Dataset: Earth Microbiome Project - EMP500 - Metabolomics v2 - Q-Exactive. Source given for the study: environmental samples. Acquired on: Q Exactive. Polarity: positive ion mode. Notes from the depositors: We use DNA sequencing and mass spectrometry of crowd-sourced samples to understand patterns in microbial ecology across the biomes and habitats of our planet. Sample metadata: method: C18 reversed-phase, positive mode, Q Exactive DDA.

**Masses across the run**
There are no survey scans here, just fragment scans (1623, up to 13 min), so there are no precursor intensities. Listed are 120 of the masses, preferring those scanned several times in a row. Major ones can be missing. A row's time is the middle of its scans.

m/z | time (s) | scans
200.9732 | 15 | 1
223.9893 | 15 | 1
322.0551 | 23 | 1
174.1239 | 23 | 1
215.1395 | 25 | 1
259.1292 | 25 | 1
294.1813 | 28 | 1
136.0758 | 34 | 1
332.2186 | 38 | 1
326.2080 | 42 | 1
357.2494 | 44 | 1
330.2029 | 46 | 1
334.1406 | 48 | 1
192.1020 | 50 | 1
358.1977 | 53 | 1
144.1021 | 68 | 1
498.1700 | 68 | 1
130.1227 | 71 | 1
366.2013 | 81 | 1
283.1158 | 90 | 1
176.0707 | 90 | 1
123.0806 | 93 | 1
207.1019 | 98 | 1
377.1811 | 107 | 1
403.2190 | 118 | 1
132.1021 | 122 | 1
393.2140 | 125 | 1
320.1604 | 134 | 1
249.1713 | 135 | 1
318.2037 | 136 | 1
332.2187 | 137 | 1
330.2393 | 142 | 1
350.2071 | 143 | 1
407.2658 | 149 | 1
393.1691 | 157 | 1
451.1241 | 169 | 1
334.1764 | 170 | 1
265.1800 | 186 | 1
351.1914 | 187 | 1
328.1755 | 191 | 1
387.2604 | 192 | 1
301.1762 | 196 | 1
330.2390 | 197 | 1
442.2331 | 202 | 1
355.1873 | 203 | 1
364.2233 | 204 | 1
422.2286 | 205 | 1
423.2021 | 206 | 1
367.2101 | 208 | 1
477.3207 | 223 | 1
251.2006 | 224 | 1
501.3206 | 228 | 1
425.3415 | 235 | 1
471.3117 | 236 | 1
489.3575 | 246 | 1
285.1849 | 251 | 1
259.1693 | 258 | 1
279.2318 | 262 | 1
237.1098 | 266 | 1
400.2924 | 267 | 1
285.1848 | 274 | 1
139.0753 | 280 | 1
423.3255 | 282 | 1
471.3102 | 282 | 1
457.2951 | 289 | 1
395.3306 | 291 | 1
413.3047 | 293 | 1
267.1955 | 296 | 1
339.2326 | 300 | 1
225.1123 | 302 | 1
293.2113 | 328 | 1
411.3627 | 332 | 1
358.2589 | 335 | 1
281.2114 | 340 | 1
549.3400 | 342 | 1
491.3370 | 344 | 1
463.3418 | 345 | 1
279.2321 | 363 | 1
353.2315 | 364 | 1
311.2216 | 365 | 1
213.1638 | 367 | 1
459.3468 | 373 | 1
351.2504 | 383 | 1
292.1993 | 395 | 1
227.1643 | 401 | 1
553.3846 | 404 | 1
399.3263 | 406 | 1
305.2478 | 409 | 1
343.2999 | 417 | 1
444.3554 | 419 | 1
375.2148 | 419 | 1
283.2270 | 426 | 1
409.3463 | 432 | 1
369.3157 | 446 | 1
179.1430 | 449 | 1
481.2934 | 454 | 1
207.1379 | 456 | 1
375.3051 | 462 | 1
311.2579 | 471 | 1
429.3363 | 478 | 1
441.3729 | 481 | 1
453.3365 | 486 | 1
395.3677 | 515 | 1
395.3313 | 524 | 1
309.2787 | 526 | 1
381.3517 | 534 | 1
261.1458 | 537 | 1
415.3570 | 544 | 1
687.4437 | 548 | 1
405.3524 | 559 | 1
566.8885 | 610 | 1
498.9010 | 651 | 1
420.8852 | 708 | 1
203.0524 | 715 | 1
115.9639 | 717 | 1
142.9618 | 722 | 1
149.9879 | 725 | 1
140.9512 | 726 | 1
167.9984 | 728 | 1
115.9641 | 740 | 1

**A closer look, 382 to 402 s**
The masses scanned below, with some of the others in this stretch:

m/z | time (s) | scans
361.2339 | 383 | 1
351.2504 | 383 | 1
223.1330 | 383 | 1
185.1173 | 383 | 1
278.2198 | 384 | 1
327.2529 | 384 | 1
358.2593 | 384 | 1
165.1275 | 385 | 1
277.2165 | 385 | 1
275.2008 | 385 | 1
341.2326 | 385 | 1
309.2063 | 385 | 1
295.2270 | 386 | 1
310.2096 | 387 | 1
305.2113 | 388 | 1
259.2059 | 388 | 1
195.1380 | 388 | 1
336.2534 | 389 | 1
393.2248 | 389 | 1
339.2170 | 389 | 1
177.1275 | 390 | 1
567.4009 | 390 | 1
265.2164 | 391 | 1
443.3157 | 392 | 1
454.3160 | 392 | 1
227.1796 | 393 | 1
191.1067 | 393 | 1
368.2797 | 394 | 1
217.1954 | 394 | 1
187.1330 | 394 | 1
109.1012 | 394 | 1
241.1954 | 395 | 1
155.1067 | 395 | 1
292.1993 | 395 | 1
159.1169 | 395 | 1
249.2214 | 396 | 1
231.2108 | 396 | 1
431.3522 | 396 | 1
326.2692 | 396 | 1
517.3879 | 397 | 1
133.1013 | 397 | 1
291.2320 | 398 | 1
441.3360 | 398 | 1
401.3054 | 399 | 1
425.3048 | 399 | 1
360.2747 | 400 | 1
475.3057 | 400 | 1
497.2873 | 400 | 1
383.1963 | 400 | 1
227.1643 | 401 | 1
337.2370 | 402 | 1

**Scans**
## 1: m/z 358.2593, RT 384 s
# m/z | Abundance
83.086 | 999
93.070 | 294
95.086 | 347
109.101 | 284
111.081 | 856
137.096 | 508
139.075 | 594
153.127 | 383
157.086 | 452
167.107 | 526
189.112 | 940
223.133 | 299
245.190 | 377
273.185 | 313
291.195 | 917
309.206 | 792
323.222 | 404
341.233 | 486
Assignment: Ion formula C19H36NO5+; adduct and structure open. (p = 0.99).
Annotated peaks:
83.086 C6H11+
93.070 C7H9+
95.086 C7H11+
109.101 C8H13+
111.081 C7H11O+
137.096 C9H13O+
139.075 C8H11O2+
153.127 C10H17O+
157.086 C8H13O3+
167.107 C10H15O2+
189.112 C9H17O4+
245.190 C17H25O+
273.185 C18H25O2+
291.195 C18H27O3+
309.206 C18H29O4+
323.222 C19H31O4+
341.233 C19H33O5+

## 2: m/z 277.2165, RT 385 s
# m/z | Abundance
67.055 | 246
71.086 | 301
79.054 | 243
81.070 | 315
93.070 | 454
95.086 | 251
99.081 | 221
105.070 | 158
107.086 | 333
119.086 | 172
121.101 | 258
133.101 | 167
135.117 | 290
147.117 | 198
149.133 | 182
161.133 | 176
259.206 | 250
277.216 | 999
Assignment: Ion formula C18H29O2+; adduct and structure open. (p = 1.00).
Annotated peaks:
67.055 C5H7+
71.086 C5H11+
79.054 C6H7+
81.070 C6H9+
93.070 C7H9+
95.086 C7H11+
99.081 C6H11O+
105.070 C8H9+
107.086 C8H11+
119.086 C9H11+
149.133 C11H17+
161.133 C12H17+
259.206 C18H27O+
277.216 C18H29O2+ (precursor)

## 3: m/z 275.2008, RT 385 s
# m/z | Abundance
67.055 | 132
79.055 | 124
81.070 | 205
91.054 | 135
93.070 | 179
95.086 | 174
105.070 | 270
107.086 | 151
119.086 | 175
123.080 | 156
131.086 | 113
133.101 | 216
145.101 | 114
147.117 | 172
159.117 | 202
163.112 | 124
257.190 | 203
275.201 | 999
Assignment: Ion formula C18H27O2+; adduct and structure open. (p = 1.00).
Annotated peaks:
67.055 C5H7+
79.055 C6H7+
81.070 C6H9+
91.054 C7H7+
93.070 C7H9+
95.086 C7H11+
105.070 C8H9+
107.086 C8H11+
119.086 C9H11+
123.080 C8H11O+
163.112 C11H15O+
257.190 C18H25O+
275.201 C18H27O2+ (precursor)

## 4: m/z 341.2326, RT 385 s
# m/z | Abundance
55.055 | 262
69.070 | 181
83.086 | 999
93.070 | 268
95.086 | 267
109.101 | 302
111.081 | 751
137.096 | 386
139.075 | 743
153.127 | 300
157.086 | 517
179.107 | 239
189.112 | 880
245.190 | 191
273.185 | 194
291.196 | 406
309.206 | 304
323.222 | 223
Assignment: Ion formula C19H33O5+; adduct and structure open. (p = 0.98).
Annotated peaks:
55.055 C4H7+
69.070 C5H9+
83.086 C6H11+
93.070 C7H9+
95.086 C7H11+
109.101 C8H13+
111.081 C7H11O+
137.096 C9H13O+
139.075 C8H11O2+
153.127 C10H17O+
157.086 C8H13O3+
179.107 C11H15O2+
189.112 C9H17O4+
245.190 C17H25O+
273.185 C18H25O2+
291.196 C18H27O3+
309.206 C18H29O4+
323.222 C19H31O4+

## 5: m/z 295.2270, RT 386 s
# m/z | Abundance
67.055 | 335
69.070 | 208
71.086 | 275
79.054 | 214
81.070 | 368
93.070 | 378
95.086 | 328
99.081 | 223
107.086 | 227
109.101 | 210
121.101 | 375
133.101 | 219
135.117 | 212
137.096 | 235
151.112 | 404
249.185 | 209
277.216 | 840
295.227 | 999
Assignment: Ion formula C18H31O3+; adduct and structure open. (p = 1.00).
Annotated peaks:
67.055 C5H7+
69.070 C5H9+
71.086 C5H11+
79.054 C6H7+
81.070 C6H9+
93.070 C7H9+
95.086 C7H11+
99.081 C6H11O+
107.086 C8H11+
109.101 C8H13+
137.096 C9H13O+
151.112 C10H15O+
249.185 C16H25O2+
277.216 C18H29O2+
295.227 C18H31O3+ (precursor)

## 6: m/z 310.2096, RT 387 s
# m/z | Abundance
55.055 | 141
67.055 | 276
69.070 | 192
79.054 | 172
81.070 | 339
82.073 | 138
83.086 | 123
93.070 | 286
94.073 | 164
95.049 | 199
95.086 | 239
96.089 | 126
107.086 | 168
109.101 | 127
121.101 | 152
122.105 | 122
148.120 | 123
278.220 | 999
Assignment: Ion formula C18H29O4+; adduct and structure open. What was isolated is the M+1 isotope of that ion. (p = 0.97)

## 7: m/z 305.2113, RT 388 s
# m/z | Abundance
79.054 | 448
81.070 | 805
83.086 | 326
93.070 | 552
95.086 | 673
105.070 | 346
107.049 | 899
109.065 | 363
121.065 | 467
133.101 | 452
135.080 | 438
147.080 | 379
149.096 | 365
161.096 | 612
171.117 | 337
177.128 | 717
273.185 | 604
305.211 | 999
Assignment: Ion formula C19H29O3+; adduct and structure open. (p = 0.99).
Annotated peaks:
79.054 C6H7+
81.070 C6H9+
83.086 C6H11+
93.070 C7H9+
95.086 C7H11+
105.070 C8H9+
107.049 C7H7O+
109.065 C7H9O+
121.065 C8H9O+
135.080 C9H11O+
147.080 C10H11O+
149.096 C10H13O+
161.096 C11H13O+
171.117 C13H15+
177.128 C12H17O+
273.185 C18H25O2+
305.211 C19H29O3+ (precursor)

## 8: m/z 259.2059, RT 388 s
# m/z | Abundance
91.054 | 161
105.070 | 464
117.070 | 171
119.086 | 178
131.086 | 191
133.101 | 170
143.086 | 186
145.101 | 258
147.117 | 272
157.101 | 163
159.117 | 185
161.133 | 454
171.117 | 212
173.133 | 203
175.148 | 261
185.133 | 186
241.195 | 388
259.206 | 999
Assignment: Ion formula C18H27O+; adduct and structure open. (p = 1.00).
Annotated peaks:
91.054 C7H7+
105.070 C8H9+
117.070 C9H9+
119.086 C9H11+
143.086 C11H11+
157.101 C12H13+
161.133 C12H17+
171.117 C13H15+
173.133 C13H17+
175.148 C13H19+
185.133 C14H17+
241.195 C18H25+
259.206 C18H27O+ (precursor)

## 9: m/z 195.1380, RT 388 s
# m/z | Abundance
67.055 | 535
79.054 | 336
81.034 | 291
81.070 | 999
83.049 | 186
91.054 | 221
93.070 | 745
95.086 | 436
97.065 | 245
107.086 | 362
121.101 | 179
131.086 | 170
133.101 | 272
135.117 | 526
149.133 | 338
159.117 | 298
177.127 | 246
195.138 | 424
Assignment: Ion formula C12H19O2+; adduct and structure open. (p = 1.00).
Annotated peaks:
67.055 C5H7+
79.054 C6H7+
81.034 C5H5O+
81.070 C6H9+
83.049 C5H7O+
91.054 C7H7+
93.070 C7H9+
95.086 C7H11+
97.065 C6H9O+
107.086 C8H11+
149.133 C11H17+
177.127 C12H17O+
195.138 C12H19O2+ (precursor)

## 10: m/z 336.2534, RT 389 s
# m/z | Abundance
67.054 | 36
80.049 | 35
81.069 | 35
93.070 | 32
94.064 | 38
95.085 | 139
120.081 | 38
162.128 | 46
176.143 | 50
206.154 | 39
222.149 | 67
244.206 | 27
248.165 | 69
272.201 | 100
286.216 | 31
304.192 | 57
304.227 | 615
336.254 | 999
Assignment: Ion formula C20H34NO3+; adduct and structure open. (p = 1.00).
Annotated peaks:
67.054 C5H7+
80.049 C5H6N+
81.069 C6H9+
93.070 C7H9+
120.081 C8H10N+
162.128 C11H16N+
176.143 C12H18N+
206.154 C13H20NO+
222.149 C13H20NO2+
244.206 C17H26N+
248.165 C15H22NO2+
272.201 C18H26NO+
286.216 C19H28NO+
304.227 C19H30NO2+
336.254 C20H34NO3+ (precursor)

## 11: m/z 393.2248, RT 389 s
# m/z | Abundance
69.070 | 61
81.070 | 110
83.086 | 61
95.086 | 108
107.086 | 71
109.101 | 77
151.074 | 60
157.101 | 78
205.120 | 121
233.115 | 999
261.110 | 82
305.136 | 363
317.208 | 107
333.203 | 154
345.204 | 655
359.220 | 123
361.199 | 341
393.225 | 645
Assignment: Likely formula C20H34O6 ([M+Na]+, ion C20H34NaO6+). (p = 0.95).
Annotated peaks:
69.070 C5H9+
81.070 C6H9+
83.086 C6H11+
95.086 C7H11+
107.086 C8H11+
109.101 C8H13+
151.074 C7H12NaO2+
157.101 C12H13+
205.120 C11H18NaO2+
233.115 C12H18NaO3+
261.110 C13H18NaO4+
305.136 C15H22NaO5+
317.208 C18H30NaO3+
333.203 C18H30NaO4+
345.204 C19H30NaO4+
361.199 C19H30NaO5+
393.225 C20H34NaO6+ (precursor)

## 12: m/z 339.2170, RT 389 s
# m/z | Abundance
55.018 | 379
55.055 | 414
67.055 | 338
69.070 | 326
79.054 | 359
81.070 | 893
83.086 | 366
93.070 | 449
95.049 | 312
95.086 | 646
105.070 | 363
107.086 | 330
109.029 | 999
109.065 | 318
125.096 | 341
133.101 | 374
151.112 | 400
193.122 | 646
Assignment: Ion formula C19H31O5+; adduct and structure open. (p = 1.00).
Annotated peaks:
55.018 C3H3O+
55.055 C4H7+
67.055 C5H7+
69.070 C5H9+
79.054 C6H7+
81.070 C6H9+
83.086 C6H11+
93.070 C7H9+
95.049 C6H7O+
95.086 C7H11+
105.070 C8H9+
107.086 C8H11+
109.029 C6H5O2+
109.065 C7H9O+
125.096 C8H13O+
151.112 C10H15O+
193.122 C12H17O2+

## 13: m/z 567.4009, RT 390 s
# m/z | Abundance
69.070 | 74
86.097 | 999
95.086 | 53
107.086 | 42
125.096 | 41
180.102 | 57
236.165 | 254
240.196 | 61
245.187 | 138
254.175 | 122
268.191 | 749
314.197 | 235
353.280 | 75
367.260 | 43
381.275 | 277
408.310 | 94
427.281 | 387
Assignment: Best ion formula, uncertain: C31H55N2O7+. (p = 0.80).
Annotated peaks:
69.070 C5H9+
86.097 C5H12N+
95.086 C7H11+
107.086 C8H11+
125.096 C8H13O+
180.102 C10H14NO2+
236.165 C14H22NO2+
240.196 C14H26NO2+
245.187 C12H25N2O3+
254.175 C14H24NO3+
268.191 C15H26NO3+
314.197 C16H28NO5+
353.280 C20H37N2O3+
367.260 C20H35N2O4+
381.275 C21H37N2O4+
408.310 C24H42NO4+
427.281 C22H39N2O6+

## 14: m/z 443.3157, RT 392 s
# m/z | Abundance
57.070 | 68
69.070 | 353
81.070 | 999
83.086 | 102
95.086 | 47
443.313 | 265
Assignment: Ion formula C28H43O4+; adduct and structure open. (p = 1.00).
Annotated peaks:
57.070 C4H9+
69.070 C5H9+
81.070 C6H9+
83.086 C6H11+
95.086 C7H11+
443.313 C28H43O4+ (precursor)

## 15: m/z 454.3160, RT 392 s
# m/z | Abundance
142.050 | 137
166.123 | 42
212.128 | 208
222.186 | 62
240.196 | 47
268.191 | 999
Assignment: Best ion formula, uncertain: C25H44NO6+. (p = 0.55).
Annotated peaks:
142.050 C6H8NO3+
166.123 C10H16NO+
212.128 C11H18NO3+
222.186 C14H24NO+
240.196 C14H26NO2+
268.191 C15H26NO3+

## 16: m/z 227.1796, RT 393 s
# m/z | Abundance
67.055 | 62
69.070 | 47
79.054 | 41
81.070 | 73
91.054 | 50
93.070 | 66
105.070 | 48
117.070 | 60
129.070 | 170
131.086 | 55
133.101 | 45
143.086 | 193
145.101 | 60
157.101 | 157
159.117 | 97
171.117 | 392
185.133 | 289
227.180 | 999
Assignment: Ion formula C17H23+; adduct and structure open. (p = 1.00).
Annotated peaks:
67.055 C5H7+
69.070 C5H9+
79.054 C6H7+
81.070 C6H9+
91.054 C7H7+
93.070 C7H9+
105.070 C8H9+
117.070 C9H9+
129.070 C10H9+
143.086 C11H11+
157.101 C12H13+
171.117 C13H15+
185.133 C14H17+
227.180 C17H23+ (precursor)

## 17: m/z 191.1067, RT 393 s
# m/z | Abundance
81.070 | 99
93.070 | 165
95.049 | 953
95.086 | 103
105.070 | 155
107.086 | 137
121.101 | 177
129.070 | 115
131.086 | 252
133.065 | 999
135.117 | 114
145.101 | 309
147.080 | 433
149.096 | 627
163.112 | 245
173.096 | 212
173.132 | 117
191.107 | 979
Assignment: Ion formula C12H15O2+; adduct and structure open. May be an in-source fragment. (p = 1.00).
Annotated peaks:
81.070 C6H9+
93.070 C7H9+
95.049 C6H7O+
95.086 C7H11+
105.070 C8H9+
107.086 C8H11+
129.070 C10H9+
133.065 C9H9O+
147.080 C10H11O+
149.096 C10H13O+
163.112 C11H15O+
173.096 C12H13O+
191.107 C12H15O2+ (precursor)

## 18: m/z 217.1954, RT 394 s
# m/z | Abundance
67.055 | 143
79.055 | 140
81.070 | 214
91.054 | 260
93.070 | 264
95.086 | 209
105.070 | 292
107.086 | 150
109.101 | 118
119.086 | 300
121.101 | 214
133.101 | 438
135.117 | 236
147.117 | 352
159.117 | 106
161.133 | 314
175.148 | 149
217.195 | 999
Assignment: Ion formula C16H25+; adduct and structure open. (p = 1.00).
Annotated peaks:
67.055 C5H7+
79.055 C6H7+
81.070 C6H9+
91.054 C7H7+
93.070 C7H9+
95.086 C7H11+
105.070 C8H9+
107.086 C8H11+
109.101 C8H13+
119.086 C9H11+
161.133 C12H17+
175.148 C13H19+
217.195 C16H25+ (precursor)

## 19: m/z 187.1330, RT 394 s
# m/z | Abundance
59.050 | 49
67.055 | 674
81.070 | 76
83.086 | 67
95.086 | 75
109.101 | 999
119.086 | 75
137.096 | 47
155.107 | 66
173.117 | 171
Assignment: Ion formula C10H19O3+; adduct and structure open. (p = 1.00).
Annotated peaks:
59.050 C3H7O+
67.055 C5H7+
81.070 C6H9+
83.086 C6H11+
95.086 C7H11+
109.101 C8H13+
119.086 C9H11+
137.096 C9H13O+
155.107 C9H15O2+
173.117 C9H17O3+

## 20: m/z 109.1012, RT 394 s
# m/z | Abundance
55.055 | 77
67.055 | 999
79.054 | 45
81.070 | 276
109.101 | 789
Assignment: Ion formula C8H13+; adduct and structure open. (p = 1.00).
Annotated peaks:
55.055 C4H7+
67.055 C5H7+
79.054 C6H7+
81.070 C6H9+
109.101 C8H13+ (precursor)

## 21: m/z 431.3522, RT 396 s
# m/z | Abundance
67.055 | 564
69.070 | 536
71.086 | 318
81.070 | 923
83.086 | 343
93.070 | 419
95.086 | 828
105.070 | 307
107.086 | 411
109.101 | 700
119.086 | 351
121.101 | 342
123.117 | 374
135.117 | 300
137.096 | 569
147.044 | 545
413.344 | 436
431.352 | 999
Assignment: Ion formula C28H47O3+; adduct and structure open. (p = 0.99).
Annotated peaks:
67.055 C5H7+
69.070 C5H9+
71.086 C5H11+
81.070 C6H9+
83.086 C6H11+
93.070 C7H9+
95.086 C7H11+
105.070 C8H9+
107.086 C8H11+
109.101 C8H13+
119.086 C9H11+
123.117 C9H15+
137.096 C9H13O+
147.044 C9H7O2+
431.352 C28H47O3+ (precursor)

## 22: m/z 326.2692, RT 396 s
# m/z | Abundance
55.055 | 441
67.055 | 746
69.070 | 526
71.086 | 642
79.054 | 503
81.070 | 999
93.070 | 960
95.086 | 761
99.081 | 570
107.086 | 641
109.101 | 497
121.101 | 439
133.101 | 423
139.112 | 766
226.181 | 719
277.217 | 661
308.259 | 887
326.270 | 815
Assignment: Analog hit: FA 18:2;O | [M+H]+ | delta +29.0265 | +CH3N. (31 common, 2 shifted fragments) Ion C19H36NO3+, neutral C19H35NO3. The scaffold is a hypothesis.
Annotated peaks:
55.055 C4H7+
67.055 C5H7+
69.070 C5H9+
71.086 C5H11+
79.054 C6H7+
81.070 C6H9+
93.070 C7H9+
95.086 C7H11+
99.081 C6H11O+
107.086 C8H11+
109.101 C8H13+
139.112 C9H15O+
308.259 C19H34NO2+
326.270 C19H36NO3+ (precursor)

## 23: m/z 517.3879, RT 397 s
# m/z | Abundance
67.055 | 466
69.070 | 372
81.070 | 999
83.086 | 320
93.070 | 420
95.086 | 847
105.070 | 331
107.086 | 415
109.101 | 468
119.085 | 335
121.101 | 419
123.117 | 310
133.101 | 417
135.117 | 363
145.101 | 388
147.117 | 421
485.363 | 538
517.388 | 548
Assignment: Ion formula C32H53O5+; adduct and structure open. (p = 0.99).
Annotated peaks:
67.055 C5H7+
69.070 C5H9+
81.070 C6H9+
83.086 C6H11+
93.070 C7H9+
95.086 C7H11+
105.070 C8H9+
107.086 C8H11+
109.101 C8H13+
119.085 C9H11+
123.117 C9H15+
485.363 C31H49O4+
517.388 C32H53O5+ (precursor)

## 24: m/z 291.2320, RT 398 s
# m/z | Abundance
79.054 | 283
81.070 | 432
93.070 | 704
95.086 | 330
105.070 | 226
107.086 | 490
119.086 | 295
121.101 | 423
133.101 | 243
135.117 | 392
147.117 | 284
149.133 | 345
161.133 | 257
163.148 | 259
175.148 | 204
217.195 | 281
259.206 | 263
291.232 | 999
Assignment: Ion formula C19H31O2+; adduct and structure open. (p = 1.00).
Annotated peaks:
79.054 C6H7+
81.070 C6H9+
93.070 C7H9+
95.086 C7H11+
105.070 C8H9+
107.086 C8H11+
119.086 C9H11+
149.133 C11H17+
161.133 C12H17+
163.148 C12H19+
175.148 C13H19+
217.195 C16H25+
259.206 C18H27O+
291.232 C19H31O2+ (precursor)

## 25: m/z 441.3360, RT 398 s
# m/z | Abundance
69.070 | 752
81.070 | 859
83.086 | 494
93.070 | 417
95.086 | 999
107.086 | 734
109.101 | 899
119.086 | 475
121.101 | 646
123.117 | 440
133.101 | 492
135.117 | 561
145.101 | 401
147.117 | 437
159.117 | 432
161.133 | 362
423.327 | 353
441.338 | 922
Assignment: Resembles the [M+H-H2O]+ spectrum of enoxolone (CC1(C(=O)O)CCC2(C)CCC3(C)C(=CC(=O)C4C5(C)CCC(O)C(C)(C)C5CCC43C)C2C1, m/z 453.3363); the precursor differs by -C. (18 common, 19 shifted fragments) That gives C29H45O3+. Treat the relationship as a lead only.
Annotated peaks:
69.070 C5H9+
81.070 C6H9+
83.086 C6H11+
93.070 C7H9+
95.086 C7H11+
107.086 C8H11+
109.101 C8H13+
119.086 C9H11+
123.117 C9H15+
161.133 C12H17+
423.327 C29H43O2+
441.338 C29H45O3+ (precursor)

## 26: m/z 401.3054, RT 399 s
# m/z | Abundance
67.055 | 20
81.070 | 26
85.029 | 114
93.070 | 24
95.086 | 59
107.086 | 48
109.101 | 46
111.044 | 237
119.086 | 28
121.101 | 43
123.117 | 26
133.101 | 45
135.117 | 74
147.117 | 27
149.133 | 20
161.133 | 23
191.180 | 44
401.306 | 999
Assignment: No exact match. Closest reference: Obeticholic acid, CCC1C(O)C2C3CCC(C(C)CCC(=O)O)C3(C)CCC2C2(C)CCC(O)CC12 ([M+H-H2O]+ 403.3207), shifted by -2.0157 (-H2). (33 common, 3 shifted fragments) That gives C26H41O3+. Treat the relationship as a lead only.
Annotated peaks:
67.055 C5H7+
81.070 C6H9+
93.070 C7H9+
95.086 C7H11+
107.086 C8H11+
109.101 C8H13+
119.086 C9H11+
123.117 C9H15+
149.133 C11H17+
161.133 C12H17+
191.180 C14H23+
401.306 C26H41O3+ (precursor)

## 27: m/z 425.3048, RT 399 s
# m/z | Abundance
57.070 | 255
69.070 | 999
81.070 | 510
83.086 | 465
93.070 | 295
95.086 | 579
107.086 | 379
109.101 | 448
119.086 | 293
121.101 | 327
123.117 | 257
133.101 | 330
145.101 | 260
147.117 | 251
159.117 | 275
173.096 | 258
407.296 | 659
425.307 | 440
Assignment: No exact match. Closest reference: Ergosterol peroxide, CC(C)C(C)C=CC(C)C1CCC2C1(C)CCC1C23C=CC2(CC(O)CCC12C)OO3 ([M+H]+ 429.3363), shifted by -4.0313 (-H4). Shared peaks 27, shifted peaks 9. Formula C28H40O3, [M+H]+. Likely change: four fewer hydrogens (two more double bonds or rings). Treat the relationship as a lead only.
Annotated peaks:
57.070 C4H9+
69.070 C5H9+
81.070 C6H9+
83.086 C6H11+
93.070 C7H9+
95.086 C7H11+
107.086 C8H11+
109.101 C8H13+
119.086 C9H11+
123.117 C9H15+
173.096 C12H13O+
407.296 C28H39O2+
425.307 C28H41O3+ (precursor)

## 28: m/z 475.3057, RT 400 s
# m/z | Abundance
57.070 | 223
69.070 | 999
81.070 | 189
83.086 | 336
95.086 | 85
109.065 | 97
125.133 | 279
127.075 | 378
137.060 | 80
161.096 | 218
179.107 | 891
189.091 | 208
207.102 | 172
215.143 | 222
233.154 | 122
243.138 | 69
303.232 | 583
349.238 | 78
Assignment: Ion formula C28H43O6+; adduct and structure open. (p = 0.94).
Annotated peaks:
57.070 C4H9+
69.070 C5H9+
81.070 C6H9+
83.086 C6H11+
95.086 C7H11+
109.065 C7H9O+
125.133 C9H17+
127.075 C7H11O2+
137.060 C8H9O2+
161.096 C11H13O+
179.107 C11H15O2+
189.091 C12H13O2+
207.102 C12H15O3+
215.143 C15H19O+
233.154 C15H21O2+
243.138 C16H19O2+
303.232 C20H31O2+
349.238 C21H33O4+

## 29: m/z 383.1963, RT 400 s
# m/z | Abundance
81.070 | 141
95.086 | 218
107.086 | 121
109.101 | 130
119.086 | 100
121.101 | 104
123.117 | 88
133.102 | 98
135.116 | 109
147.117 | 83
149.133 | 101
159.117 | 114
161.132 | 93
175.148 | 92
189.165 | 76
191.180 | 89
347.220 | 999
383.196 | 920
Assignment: Likely formula C19H33ClO4 ([M+Na]+, ion C19H33ClNaO4+). This scan alone may not settle the call. (p = 0.91).
Annotated peaks:
81.070 C6H9+
95.086 C7H11+
107.086 C8H11+
109.101 C8H13+
119.086 C9H11+
123.117 C9H15+
149.133 C11H17+
161.132 C12H17+
175.148 C13H19+
191.180 C14H23+
347.220 C19H32NaO4+
383.196 C19H33ClNaO4+ (precursor)

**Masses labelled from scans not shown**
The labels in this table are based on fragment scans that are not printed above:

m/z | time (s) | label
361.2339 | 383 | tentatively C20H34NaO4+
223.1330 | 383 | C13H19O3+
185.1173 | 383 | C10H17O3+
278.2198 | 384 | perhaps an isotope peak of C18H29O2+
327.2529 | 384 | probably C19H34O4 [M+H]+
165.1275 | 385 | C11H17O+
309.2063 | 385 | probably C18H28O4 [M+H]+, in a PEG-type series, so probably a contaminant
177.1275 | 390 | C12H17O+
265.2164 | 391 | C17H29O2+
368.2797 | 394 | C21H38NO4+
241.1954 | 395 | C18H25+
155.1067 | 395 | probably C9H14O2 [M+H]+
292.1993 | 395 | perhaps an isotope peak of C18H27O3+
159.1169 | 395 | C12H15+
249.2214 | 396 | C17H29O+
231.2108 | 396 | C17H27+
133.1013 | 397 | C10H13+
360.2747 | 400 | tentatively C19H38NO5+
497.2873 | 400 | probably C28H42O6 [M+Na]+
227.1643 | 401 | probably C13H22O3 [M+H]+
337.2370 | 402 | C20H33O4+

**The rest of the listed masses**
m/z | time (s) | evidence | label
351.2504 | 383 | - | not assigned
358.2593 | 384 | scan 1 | C19H36NO5+
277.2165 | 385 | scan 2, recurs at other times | C18H29O2+ (perhaps background, or a peak's tail)
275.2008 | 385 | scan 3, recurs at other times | C18H27O2+ (perhaps background, or a peak's tail)
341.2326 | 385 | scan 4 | C19H33O5+
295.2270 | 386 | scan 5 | C18H31O3+
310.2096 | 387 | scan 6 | perhaps an isotope peak of C18H29O4+
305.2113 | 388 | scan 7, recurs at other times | C19H29O3+ (perhaps background, or a peak's tail)
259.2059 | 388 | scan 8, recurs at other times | C18H27O+ (perhaps background, or a peak's tail)
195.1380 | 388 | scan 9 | C12H19O2+
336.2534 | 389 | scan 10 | C20H34NO3+
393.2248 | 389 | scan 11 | probably C20H34O6 [M+Na]+
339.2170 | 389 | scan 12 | C19H31O5+
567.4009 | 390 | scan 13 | tentatively C31H55N2O7+
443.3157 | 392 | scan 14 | C28H43O4+
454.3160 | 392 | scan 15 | tentatively C25H44NO6+
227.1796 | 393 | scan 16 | C17H23+
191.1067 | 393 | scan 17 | C12H15O2+
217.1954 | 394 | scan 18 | C16H25+
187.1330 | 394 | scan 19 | C10H19O3+
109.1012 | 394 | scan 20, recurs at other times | C8H13+ (perhaps background, or a peak's tail)
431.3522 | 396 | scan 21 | C28H47O3+
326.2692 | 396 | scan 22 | probably C19H35NO3 [M+H]+
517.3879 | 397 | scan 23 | C32H53O5+
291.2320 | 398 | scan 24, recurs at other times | C19H31O2+ (perhaps background, or a peak's tail)
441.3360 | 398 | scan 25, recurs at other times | C29H45O3+ (perhaps background, or a peak's tail)
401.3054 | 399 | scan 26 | C26H41O3+
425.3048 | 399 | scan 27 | probably C28H40O3 [M+H]+
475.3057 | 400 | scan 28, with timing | probably [M+H]+ of the molecule that gives 497.2873 (C28H42O6)
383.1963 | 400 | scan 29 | probably C19H33ClO4 [M+Na]+

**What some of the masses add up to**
- At 400 s, 2 masses probably come from one molecule, C28H42O6: 497.2873 [M+Na]+ and 475.3057 [M+H]+.